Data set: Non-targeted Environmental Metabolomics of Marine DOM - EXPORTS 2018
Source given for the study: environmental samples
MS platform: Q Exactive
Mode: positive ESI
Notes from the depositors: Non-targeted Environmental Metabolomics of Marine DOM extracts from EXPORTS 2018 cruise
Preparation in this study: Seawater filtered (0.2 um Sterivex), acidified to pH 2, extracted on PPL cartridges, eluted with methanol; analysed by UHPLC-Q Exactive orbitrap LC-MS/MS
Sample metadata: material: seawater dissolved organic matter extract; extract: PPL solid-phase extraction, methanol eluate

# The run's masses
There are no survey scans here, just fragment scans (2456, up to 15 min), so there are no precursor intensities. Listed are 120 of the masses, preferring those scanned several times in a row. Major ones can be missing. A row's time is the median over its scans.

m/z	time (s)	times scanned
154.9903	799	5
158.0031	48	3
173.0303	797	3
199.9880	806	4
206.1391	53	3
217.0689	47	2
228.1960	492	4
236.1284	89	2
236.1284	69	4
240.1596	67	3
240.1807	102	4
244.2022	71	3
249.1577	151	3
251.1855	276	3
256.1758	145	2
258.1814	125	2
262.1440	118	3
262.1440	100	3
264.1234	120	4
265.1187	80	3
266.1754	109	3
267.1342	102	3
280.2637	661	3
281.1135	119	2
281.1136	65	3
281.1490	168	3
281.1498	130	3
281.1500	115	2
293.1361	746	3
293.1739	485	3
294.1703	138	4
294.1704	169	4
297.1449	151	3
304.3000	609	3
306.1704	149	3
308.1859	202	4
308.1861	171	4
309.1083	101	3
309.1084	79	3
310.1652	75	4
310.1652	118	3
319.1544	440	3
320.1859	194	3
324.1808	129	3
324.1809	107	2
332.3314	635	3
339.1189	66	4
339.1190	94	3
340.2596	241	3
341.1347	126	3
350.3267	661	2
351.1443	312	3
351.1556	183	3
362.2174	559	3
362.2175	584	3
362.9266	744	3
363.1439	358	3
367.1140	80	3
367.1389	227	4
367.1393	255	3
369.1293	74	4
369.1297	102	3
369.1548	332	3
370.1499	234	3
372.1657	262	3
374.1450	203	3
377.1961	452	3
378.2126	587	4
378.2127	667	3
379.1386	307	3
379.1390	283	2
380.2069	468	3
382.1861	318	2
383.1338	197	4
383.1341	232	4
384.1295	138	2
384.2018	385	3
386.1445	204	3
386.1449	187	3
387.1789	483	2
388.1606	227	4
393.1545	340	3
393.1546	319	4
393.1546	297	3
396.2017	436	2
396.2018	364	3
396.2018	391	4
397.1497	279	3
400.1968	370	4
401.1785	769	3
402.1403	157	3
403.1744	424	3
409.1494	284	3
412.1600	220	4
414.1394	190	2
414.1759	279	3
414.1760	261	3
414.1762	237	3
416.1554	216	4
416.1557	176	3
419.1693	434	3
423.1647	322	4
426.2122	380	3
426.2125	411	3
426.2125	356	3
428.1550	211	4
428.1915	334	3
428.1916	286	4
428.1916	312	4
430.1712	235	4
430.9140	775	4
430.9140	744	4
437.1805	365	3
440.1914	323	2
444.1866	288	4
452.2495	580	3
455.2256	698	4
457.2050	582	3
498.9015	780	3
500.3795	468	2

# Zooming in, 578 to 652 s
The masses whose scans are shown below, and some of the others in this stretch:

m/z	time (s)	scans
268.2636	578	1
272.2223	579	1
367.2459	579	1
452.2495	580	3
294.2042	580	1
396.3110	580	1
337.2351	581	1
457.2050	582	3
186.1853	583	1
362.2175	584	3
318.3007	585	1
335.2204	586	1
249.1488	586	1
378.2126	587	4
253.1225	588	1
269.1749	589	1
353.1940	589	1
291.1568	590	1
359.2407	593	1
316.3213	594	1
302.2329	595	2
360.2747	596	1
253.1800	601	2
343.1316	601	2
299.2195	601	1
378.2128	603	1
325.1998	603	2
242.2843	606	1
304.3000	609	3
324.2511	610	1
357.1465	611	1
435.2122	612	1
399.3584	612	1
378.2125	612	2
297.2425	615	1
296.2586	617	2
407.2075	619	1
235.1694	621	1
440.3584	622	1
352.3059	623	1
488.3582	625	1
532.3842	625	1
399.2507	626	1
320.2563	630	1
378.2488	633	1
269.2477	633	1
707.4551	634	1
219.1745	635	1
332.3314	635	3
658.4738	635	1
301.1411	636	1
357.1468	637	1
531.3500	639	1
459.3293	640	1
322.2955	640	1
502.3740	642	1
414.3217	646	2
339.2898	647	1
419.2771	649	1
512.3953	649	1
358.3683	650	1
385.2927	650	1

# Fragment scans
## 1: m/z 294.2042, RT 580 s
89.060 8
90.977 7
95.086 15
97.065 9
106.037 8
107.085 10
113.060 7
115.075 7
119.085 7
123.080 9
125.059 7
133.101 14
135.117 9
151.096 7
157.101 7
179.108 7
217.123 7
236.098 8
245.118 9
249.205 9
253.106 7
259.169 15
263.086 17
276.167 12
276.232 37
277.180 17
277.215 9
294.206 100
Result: Ion formula C15H29NNaO3+; adduct and structure open. Another ion of the same compound would help confirm this.

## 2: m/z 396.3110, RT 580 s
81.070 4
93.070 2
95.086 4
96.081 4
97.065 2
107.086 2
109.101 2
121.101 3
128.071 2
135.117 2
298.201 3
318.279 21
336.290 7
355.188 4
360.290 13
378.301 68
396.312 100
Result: Ion formula C23H42NO4+; adduct and structure open. Estimated probability 1.00.

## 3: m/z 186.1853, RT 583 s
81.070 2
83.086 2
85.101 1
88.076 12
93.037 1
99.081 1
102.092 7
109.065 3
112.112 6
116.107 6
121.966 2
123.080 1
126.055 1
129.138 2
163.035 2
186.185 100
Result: Peaks explained: 116.107 C6H14NO+, 112.112 C7H14N+, 102.092 C5H12NO+, 88.076 C4H10NO+. Likely formula C11H23NO ([M+H]+, ion C11H24NO+). Estimated probability 0.90.
Chance of each structure for C11H23NO [M+H]+: 0.49 undecanamide, CCCCCCCCCCC(N)=O; 0.51 not listed

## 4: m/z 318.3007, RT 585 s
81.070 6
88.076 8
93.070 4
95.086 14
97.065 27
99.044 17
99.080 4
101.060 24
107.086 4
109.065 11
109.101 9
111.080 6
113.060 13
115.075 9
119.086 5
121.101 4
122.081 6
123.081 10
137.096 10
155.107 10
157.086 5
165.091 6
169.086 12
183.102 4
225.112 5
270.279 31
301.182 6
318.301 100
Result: Ion formula probably C18H40NO3+. Estimated probability 0.82.

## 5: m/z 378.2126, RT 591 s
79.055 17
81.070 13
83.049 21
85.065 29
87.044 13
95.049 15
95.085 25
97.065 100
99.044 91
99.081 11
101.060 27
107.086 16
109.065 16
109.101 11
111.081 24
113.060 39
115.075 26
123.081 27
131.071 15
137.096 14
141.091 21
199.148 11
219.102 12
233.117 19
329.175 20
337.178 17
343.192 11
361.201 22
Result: Fragment formulas: 99.044 C5H7O2+, 97.065 C6H9O+. Ion formula C17H32NO8+; adduct and structure open. Estimated probability 0.95.
Chance of each structure for C17H28O8 [M+NH4]+: 0.25 C(OCC(COCC1CO1)(COCC1CO1)COCC1CO1)C1CO1; 0.75 not listed

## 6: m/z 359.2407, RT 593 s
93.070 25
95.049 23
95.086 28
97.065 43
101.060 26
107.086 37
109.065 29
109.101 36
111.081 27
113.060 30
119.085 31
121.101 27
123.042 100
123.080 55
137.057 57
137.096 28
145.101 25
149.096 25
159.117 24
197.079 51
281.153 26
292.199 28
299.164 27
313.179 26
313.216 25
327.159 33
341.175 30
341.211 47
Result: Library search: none. No confident formula. Fragments with one fitting formula: 123.080 C8H11O+, 119.085 C9H11+, 109.101 C8H13+, 107.086 C8H11+, 97.065 C6H9O+.

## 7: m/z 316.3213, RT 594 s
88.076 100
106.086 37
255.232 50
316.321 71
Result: Ion formula C19H42NO2+; adduct and structure open. Estimated probability 0.99. Class: Fatty Acyls.

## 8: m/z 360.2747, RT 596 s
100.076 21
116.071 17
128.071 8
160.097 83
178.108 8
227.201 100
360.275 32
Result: Ion formula C19H38NO5+; adduct and structure open. Estimated probability 0.98.

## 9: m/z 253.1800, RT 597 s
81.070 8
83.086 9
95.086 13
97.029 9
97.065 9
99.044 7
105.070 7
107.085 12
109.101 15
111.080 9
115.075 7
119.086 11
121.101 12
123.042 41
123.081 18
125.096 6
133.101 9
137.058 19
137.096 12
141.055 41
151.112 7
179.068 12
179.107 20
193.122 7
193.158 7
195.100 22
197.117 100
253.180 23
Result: Likely formula C15H24O3 ([M+H]+, ion C15H25O3+). Estimated probability 0.93.

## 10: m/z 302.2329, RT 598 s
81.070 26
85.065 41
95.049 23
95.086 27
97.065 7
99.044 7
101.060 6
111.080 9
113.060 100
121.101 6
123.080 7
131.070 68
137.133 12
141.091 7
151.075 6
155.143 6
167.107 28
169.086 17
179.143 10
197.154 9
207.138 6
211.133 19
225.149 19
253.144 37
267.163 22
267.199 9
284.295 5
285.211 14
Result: Likely formula C16H28O4 ([M+NH4]+, ion C16H32NO4+). Estimated probability 0.95.

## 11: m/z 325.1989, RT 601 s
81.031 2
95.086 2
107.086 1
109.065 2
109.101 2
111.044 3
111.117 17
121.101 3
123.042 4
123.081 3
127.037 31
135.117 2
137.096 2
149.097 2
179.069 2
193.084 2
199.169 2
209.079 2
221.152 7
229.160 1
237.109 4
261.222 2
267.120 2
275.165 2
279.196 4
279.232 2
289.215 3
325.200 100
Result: Likely formula C16H30O5 ([M+Na]+, ion C16H30NaO5+). Estimated probability 0.94.

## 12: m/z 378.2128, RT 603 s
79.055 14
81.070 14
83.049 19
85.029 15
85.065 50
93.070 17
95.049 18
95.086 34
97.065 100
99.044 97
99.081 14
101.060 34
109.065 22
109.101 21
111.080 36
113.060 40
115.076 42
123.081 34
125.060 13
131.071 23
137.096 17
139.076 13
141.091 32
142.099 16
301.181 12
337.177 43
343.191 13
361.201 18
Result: Ion formula C17H32NO8+; adduct and structure open. Estimated probability 0.95.
Chance of each structure for C17H28O8 [M+NH4]+: 0.25 C(OCC(COCC1CO1)(COCC1CO1)COCC1CO1)C1CO1; 0.75 not listed

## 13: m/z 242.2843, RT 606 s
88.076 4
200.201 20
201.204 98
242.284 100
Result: Ion formula C16H36N+; adduct and structure open. Much of the strong signal is not assigned to this ion.

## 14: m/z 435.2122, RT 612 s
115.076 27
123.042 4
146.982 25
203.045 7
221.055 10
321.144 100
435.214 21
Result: Assigned ions: 321.144 C12H27NaO6P+, 221.055 C6H15NaO5P+, 146.982 C2H5NaO4P+, 115.076 C6H11O2+. Likely formula C18H37O8P ([M+Na]+, ion C18H37NaO8P+). Estimated probability 0.95.
Chance of each structure for C18H37O8P [M+Na]+: 0.11 bis(2-butoxyethyl) 2-(4-oxobutoxy)ethyl phosphate, CCCCOCCOP(=O)(OCCOCCCC)OCCOCCCC=O; 0.08 CCCCOCCOP(=O)(OCCOCCCC)OCCOC(=O)CCC (in silico); 0.03 CCCCOCCOP(=O)(OCCOCCCC)OCCOC(=O)C(C)C (in silico); 0.78 not listed

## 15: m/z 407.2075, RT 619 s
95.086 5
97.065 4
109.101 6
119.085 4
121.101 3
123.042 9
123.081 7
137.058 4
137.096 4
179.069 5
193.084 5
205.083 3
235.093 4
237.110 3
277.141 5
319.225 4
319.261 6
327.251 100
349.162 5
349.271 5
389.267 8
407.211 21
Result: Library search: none. No confident formula. Precursor loses SO3 to 327.251. Fragments with one fitting formula: 123.081 C8H11O+, 109.101 C8H13+.

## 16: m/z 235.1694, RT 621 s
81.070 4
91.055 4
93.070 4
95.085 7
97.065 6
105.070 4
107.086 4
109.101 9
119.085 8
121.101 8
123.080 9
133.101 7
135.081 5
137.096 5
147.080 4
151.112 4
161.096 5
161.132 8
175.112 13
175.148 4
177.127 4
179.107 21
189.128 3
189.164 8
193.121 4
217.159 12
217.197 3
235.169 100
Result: Ion formula C15H23O2+; adduct and structure open. Estimated probability 1.00.

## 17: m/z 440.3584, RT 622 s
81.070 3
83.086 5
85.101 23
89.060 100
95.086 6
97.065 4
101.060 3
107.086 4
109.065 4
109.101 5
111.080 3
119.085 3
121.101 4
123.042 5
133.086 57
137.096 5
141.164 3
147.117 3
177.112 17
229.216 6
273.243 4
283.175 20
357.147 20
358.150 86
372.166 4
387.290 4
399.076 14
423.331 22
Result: Assigned product ions: 423.331 C22H47O7+, 283.175 C12H27O7+, 177.112 C8H17O4+, 133.086 C6H13O3+, 89.060 C4H9O2+, 85.101 C6H13+. Likely formula C22H46O7 ([M+NH4]+, ion C22H50NO7+). Estimated probability 0.97. Class: Organooxygen compounds.
Chance of each structure for C22H46O7 [M+NH4]+: 0.48 CCCCCCCCCCOCCOCCOCCOCCOCCOCCO; 0.05 CC(C)CCCCCCCOCCOCCOCCOCCOCCOCCO; 0.47 not listed

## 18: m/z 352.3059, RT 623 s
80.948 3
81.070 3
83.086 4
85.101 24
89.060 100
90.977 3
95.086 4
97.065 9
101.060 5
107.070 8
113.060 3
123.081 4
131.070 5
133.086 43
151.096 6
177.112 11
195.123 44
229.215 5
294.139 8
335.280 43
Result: Likely formula C18H38O5 ([M+NH4]+, ion C18H42NO5+). Estimated probability 0.96. Class: Organooxygen compounds.
Chance of each structure for C18H38O5 [M+NH4]+: 0.37 2-[2-[2-(2-decoxyethoxy)ethoxy]ethoxy]ethanol, CCCCCCCCCCOCCOCCOCCOCCO; 0.05 2-[2-[2-[2-(8-methylnonoxy)ethoxy]ethoxy]ethoxy]ethanol, CC(C)CCCCCCCOCCOCCOCCOCCO; 0.58 not listed

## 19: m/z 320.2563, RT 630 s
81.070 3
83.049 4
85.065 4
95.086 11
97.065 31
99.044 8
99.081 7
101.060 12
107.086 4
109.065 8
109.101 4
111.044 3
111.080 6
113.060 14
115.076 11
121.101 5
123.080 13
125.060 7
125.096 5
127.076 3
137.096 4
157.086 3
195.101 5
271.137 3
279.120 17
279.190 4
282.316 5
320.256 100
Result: Ion formula C18H35NNaO2+; adduct and structure open. Estimated probability 0.97. Class: Fatty Acyls. Another ion of the same compound would help confirm this.

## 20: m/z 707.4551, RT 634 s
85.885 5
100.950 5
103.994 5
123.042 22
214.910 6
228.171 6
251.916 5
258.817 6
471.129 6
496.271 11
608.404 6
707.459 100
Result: Ion formula C34H68NaO13+; adduct and structure open. Another ion of the same compound would help confirm this.

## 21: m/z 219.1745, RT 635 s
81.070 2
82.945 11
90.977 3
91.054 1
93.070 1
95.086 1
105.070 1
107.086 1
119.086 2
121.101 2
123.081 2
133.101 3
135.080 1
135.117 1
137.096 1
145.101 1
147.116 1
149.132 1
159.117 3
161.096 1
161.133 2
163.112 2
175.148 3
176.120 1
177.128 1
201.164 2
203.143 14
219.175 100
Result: Fragment formulas: 203.143 C14H19O+, 175.148 C13H19+. Ion formula C15H23O+; adduct and structure open. Estimated probability 1.00.
Chance of each structure for C15H22O [M+H]+: 0.20 Nootkatone, C=C(C)C1CCC2=CC(=O)CC(C)C2(C)C1; 0.04 alpha-Cyperone, C=C(C)C1CCC2(C)CCC(=O)C(C)=C2C1; 0.76 not listed

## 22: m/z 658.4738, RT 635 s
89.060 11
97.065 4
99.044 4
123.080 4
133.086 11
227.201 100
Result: [M+NH4]+ of C32H64O12; probably CCCCCCCCCCCC(=O)OCCOCCOCCOCCOCCOCCOCCOCCOCCOCCO or a near isomer. Estimated probability 0.74. Class: Fatty Acyls.

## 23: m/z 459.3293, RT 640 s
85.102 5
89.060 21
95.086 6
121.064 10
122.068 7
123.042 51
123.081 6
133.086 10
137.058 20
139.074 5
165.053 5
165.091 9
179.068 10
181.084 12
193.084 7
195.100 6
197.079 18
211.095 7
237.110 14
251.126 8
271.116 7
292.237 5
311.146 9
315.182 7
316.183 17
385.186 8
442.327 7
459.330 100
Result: [M+Na]+ of C23H48O7; a weak lead is CCCCCCCCCCCOCCOCCOCCOCCOCCOCCO or something close to it. Estimated probability 0.56. Class: Organooxygen compounds. Another ion of the same compound would help confirm this.

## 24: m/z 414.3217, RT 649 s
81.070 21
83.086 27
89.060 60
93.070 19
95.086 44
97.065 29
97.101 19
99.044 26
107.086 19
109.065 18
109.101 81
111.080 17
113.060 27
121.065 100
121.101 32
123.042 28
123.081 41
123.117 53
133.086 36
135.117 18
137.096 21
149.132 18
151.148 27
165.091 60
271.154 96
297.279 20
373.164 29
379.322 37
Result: Ion formula C23H44NO5+; adduct and structure open. Estimated probability 0.98.

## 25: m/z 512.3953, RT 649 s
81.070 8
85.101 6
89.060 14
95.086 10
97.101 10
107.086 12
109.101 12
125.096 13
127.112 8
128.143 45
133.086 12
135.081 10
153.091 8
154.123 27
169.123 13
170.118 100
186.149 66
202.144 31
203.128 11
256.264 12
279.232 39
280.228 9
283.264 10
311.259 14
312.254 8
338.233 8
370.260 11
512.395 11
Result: Assigned ions: 279.232 C18H31O2+, 202.144 C10H20NO3+, 186.149 C10H20NO2+, 170.118 C9H16NO2+, 154.123 C9H16NO+, 128.143 C8H18N+. Ion formula C29H54NO6+; adduct and structure open. Estimated probability 0.97.

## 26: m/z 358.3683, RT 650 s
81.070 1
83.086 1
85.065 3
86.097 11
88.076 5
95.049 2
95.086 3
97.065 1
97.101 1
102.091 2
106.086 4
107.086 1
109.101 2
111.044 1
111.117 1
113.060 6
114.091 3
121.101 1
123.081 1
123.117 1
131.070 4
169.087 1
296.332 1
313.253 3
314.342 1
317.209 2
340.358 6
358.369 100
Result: Ion formula C22H48NO2+; adduct and structure open. Estimated probability 0.92.

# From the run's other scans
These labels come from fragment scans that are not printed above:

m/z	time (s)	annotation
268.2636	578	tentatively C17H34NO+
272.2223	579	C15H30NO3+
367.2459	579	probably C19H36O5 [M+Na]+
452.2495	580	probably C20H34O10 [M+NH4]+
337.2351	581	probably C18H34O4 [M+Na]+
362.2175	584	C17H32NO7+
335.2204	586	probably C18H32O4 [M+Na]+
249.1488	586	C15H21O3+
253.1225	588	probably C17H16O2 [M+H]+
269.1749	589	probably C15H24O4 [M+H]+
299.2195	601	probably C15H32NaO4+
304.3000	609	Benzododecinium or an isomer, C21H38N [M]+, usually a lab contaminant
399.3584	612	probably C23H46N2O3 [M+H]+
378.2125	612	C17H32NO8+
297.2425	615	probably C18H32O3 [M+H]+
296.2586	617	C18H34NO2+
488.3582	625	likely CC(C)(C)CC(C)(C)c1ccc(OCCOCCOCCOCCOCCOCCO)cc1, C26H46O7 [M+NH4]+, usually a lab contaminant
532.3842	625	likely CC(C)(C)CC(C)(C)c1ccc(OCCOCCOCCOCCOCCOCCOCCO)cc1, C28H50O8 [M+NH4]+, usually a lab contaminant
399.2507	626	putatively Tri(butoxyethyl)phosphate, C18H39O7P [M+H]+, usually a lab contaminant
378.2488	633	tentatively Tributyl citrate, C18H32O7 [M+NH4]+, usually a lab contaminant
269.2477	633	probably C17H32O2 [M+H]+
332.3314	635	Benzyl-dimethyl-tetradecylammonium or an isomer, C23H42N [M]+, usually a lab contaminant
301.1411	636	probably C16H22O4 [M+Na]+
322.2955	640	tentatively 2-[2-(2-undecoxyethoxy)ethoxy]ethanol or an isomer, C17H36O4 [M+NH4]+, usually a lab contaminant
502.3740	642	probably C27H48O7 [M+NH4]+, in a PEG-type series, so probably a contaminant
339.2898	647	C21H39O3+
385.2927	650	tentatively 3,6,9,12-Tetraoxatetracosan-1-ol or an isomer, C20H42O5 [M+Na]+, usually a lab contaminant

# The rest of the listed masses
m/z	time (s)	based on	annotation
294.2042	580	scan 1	probably C15H29NNaO3+
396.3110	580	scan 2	C23H42NO4+
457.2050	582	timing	probably [M+Na]+ of the molecule that gives 452.2495 (C20H34O10)
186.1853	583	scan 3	probably C11H23NO [M+H]+
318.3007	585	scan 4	tentatively C18H40NO3+
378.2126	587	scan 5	C17H32NO8+
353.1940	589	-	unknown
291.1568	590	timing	probably [M+Na]+ of the molecule that gives 269.1749 (C15H24O4)
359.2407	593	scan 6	unknown
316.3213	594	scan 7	C19H42NO2+
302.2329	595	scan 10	probably C16H28O4 [M+NH4]+
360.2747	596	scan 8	C19H38NO5+
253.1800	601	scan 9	probably C15H24O3 [M+H]+
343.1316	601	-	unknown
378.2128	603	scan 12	C17H32NO8+
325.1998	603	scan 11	probably C16H30O5 [M+Na]+
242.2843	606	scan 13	probably C16H36N+ (the spectrum may be mixed)
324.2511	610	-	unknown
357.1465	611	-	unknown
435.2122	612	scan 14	probably C18H37O8P [M+Na]+
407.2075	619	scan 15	unknown
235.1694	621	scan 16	C15H23O2+
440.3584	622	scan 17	probably C22H46O7 [M+NH4]+
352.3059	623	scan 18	probably C18H38O5 [M+NH4]+
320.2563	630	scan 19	probably C18H35NNaO2+
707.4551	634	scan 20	probably C34H68NaO13+
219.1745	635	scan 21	C15H23O+
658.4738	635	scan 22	likely CCCCCCCCCCCC(=O)OCCOCCOCCOCCOCCOCCOCCOCCOCCOCCO or an isomer, C32H64O12 [M+NH4]+, usually a lab contaminant
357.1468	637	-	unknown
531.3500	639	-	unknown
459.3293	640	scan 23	tentatively CCCCCCCCCCCOCCOCCOCCOCCOCCOCCO or an isomer, C23H48O7 [M+Na]+, usually a lab contaminant
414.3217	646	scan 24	C23H44NO5+, in a PEG-type series, so probably a contaminant
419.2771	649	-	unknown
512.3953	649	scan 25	C29H54NO6+
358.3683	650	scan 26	C22H48NO2+

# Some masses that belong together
- At 580 s, 2 masses probably come from one molecule, C20H34O10: 452.2495 [M+NH4]+ and 457.2050 [M+Na]+.
- At 589 s, 2 masses probably come from one molecule, C15H24O4: 269.1749 [M+H]+ and 291.1568 [M+Na]+.